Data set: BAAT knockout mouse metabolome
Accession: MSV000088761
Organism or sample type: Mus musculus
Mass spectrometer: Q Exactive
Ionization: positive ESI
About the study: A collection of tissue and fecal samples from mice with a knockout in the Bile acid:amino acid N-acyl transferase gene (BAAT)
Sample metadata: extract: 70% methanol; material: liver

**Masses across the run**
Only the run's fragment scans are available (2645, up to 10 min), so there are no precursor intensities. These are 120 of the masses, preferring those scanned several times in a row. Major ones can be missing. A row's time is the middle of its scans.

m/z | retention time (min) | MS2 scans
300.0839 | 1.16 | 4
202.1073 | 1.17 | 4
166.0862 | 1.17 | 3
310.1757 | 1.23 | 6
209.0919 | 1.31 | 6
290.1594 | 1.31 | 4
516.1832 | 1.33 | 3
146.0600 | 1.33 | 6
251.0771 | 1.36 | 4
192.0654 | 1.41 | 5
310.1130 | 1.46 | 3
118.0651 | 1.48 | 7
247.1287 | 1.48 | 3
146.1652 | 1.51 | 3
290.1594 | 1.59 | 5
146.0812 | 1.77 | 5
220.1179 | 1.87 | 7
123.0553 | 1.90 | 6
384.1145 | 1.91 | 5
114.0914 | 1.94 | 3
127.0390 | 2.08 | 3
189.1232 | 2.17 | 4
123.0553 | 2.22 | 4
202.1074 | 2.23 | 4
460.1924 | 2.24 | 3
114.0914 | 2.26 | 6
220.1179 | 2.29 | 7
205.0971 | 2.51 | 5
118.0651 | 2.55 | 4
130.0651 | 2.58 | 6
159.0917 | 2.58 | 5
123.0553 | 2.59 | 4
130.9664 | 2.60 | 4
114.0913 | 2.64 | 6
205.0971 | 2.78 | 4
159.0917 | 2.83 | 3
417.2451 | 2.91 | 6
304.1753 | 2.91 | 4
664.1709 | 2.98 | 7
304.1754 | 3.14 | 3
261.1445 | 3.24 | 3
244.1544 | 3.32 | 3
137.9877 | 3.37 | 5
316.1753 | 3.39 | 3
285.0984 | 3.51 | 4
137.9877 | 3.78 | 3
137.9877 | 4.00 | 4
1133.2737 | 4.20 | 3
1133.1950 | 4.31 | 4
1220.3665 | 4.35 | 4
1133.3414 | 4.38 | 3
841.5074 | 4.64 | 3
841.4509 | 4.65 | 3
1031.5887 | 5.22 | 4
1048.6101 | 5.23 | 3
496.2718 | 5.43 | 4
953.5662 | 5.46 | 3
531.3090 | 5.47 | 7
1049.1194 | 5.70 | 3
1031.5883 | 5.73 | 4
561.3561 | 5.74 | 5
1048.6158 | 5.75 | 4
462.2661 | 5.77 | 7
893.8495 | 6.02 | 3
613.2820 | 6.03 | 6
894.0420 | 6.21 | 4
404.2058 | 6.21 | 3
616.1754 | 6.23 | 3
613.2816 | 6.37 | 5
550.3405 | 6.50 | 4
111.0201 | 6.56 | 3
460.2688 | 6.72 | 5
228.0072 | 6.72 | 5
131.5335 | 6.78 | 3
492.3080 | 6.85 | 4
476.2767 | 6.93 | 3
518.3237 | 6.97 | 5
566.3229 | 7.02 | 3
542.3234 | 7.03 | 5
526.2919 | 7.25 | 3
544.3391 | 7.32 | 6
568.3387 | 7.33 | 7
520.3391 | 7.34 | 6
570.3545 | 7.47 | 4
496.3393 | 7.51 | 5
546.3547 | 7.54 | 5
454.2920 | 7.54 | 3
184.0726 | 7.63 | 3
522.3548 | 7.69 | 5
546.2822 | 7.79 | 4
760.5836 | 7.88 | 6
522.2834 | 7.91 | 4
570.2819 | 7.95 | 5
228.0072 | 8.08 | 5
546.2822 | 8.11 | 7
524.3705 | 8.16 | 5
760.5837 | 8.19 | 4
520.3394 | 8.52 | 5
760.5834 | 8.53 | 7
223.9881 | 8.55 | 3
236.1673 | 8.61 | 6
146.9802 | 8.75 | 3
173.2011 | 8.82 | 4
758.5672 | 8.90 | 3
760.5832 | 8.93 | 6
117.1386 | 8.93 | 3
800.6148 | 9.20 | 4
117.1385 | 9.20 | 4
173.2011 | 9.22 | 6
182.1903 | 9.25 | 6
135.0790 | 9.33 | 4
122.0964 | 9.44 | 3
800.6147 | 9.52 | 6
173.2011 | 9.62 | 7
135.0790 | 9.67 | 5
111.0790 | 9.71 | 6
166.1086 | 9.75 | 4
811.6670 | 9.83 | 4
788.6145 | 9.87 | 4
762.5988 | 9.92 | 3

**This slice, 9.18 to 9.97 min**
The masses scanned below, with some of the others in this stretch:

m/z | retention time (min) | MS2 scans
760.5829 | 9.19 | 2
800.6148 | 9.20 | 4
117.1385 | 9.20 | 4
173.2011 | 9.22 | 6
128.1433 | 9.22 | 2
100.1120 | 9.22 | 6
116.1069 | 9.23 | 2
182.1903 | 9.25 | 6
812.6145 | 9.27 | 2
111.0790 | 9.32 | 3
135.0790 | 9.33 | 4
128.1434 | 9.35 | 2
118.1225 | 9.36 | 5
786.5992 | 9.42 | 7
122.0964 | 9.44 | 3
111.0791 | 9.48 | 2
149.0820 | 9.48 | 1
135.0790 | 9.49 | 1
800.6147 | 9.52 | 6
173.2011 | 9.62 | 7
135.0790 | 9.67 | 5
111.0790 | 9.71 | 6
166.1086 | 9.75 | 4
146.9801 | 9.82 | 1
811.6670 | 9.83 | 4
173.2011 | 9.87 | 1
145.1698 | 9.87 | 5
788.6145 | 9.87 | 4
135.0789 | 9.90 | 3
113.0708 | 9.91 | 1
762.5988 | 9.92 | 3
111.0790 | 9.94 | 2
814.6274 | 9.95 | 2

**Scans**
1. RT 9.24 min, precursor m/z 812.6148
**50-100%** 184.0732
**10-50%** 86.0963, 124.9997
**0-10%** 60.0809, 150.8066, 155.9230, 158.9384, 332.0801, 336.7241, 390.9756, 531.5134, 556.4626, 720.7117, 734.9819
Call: PC 38:3, C46H86NO8P, [M+H]+; phosphatidylcholine by its class-specific fragments. Sum composition; the individual chains are not resolved.

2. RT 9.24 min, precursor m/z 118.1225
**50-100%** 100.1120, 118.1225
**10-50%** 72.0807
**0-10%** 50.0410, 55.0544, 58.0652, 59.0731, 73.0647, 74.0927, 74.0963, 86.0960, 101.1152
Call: C6H16NO+; most likely C6H15NO as [M+H]+. No structure assigned. Confidence 0.98.
Candidates for C6H15NO [M+H]+, with the chance of each: N,N-Diethylethanolamine, CCN(CC)CCO 37%; 3-(ethylamino)butan-2-ol, CCNC(C)C(C)O 7%; not listed 56%

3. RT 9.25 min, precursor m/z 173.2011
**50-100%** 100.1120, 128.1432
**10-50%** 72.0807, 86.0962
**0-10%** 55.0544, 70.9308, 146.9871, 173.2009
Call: C10H25N2+; most likely C10H24N2 as [M+H]+. No structure assigned. Confidence 0.97.
Candidates for C10H24N2 [M+H]+, with the chance of each: 1-N,1-N,3-N-triethylbutane-1,3-diamine, CCNC(C)CCN(CC)CC 14%; not listed 86%

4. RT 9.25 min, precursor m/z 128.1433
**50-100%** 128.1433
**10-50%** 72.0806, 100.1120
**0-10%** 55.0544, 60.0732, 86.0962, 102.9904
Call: Composition C8H18N+; not identified further. Confidence 0.99.

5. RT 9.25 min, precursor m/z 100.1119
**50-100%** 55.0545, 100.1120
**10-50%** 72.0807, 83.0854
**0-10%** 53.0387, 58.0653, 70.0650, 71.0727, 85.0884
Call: Composition C6H14N+; not identified further. Confidence 1.00. Likely class: Organonitrogen compounds.

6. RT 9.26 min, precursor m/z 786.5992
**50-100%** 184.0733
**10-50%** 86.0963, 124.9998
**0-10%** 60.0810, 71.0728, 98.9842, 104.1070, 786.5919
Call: Level 3: PC 36:2 | C44H84NO8P | [M+H]+.

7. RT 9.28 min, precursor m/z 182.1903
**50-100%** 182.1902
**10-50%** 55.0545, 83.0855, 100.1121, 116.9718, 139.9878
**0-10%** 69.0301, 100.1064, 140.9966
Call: Composition C12H24N+; not identified further. Confidence 1.00. Likely class: Organonitrogen compounds.

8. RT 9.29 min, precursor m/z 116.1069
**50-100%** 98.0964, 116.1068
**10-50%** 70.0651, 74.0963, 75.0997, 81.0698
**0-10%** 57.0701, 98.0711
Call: Composition C6H14NO+; not identified further. Confidence 1.00. Likely class: Organooxygen compounds.

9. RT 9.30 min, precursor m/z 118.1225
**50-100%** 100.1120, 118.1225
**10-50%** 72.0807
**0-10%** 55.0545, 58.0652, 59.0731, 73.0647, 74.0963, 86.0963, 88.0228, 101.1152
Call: C6H16NO+; most likely C6H15NO as [M+H]+. No structure assigned. Confidence 0.99.
Candidates for C6H15NO [M+H]+, with the chance of each: N,N-Diethylethanolamine, CCN(CC)CCO 38%; 3-(ethylamino)butan-2-ol, CCNC(C)C(C)O 7%; not listed 55%

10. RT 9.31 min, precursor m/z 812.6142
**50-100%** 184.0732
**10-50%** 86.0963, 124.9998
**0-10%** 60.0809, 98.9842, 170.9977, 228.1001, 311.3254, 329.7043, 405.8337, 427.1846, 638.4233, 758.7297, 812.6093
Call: [M+H]+ of PC 38:3, C46H86NO8P (rule-based lipid annotation).

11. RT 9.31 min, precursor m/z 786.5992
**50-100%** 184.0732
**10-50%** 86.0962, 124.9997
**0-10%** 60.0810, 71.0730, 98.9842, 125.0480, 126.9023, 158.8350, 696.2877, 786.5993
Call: Level 3: PC 36:2 | C44H84NO8P | [M+H]+.

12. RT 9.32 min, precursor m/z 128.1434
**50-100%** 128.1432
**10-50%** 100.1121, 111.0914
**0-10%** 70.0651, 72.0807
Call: Composition C8H18N+; not identified further. Confidence 1.00. Likely class: Organonitrogen compounds.

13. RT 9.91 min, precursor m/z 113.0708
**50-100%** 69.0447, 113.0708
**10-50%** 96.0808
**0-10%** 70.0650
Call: Losses from the precursor: HNCO to 70.0650. Likely OCCn1ccnc1 (C5H8N2O, [M+H]+). Confidence 0.75. Likely class: Azoles.
Candidates for C5H8N2O [M+H]+, with the chance of each: OCCn1ccnc1 75%; not listed 25%

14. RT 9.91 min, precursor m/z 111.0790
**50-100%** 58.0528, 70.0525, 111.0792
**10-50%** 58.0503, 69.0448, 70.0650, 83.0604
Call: By mass alone: 83.0604 C4H7N2+, 70.0650 C4H8N+, 69.0448 C3H5N2+. Possible markers: 70.0650 (proline immonium). No confident formula. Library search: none.

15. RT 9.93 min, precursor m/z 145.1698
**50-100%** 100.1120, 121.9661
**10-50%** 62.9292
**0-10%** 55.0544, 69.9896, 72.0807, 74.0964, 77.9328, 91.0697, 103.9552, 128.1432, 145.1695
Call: Losses from the precursor: C2H7N to 100.1120. C8H21N2+; most likely C8H20N2 as [M+H]+. No structure assigned. Some main peaks are unassigned, so the spectrum may be mixed.

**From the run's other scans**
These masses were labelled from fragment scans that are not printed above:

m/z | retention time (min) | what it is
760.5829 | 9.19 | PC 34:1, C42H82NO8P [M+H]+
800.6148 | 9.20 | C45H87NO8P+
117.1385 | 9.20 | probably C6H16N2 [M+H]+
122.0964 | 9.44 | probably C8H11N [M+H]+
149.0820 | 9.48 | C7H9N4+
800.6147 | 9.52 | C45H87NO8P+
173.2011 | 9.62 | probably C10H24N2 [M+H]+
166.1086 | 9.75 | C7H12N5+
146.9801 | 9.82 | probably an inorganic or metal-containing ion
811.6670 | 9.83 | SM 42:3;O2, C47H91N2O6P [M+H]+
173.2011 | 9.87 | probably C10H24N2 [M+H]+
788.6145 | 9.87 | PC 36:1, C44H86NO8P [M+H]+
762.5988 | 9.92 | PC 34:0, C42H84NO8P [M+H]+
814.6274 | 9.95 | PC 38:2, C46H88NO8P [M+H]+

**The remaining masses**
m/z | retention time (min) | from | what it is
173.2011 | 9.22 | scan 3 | probably C10H24N2 [M+H]+
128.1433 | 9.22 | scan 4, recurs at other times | C8H18N+ (perhaps background, or a peak's tail)
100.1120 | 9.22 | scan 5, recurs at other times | C6H14N+ (perhaps background, or a peak's tail)
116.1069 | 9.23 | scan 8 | C6H14NO+
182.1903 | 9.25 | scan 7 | C12H24N+
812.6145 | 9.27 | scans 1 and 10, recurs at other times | PC 38:3, C46H86NO8P [M+H]+ (perhaps background, or a peak's tail)
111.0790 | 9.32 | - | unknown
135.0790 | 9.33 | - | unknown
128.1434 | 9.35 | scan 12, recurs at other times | C8H18N+ (perhaps background, or a peak's tail)
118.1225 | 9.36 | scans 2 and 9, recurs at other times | probably C6H15NO [M+H]+ (perhaps background, or a peak's tail)
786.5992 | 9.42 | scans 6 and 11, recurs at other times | PC 36:2, C44H84NO8P [M+H]+ (perhaps background, or a peak's tail)
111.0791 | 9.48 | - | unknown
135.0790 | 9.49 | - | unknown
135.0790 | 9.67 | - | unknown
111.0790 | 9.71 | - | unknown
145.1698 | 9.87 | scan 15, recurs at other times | probably C8H20N2 [M+H]+ (the spectrum may be mixed) (perhaps background, or a peak's tail)
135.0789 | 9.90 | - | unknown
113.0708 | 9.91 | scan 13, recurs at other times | likely OCCn1ccnc1, C5H8N2O [M+H]+ (perhaps background, or a peak's tail)
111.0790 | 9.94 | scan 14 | unknown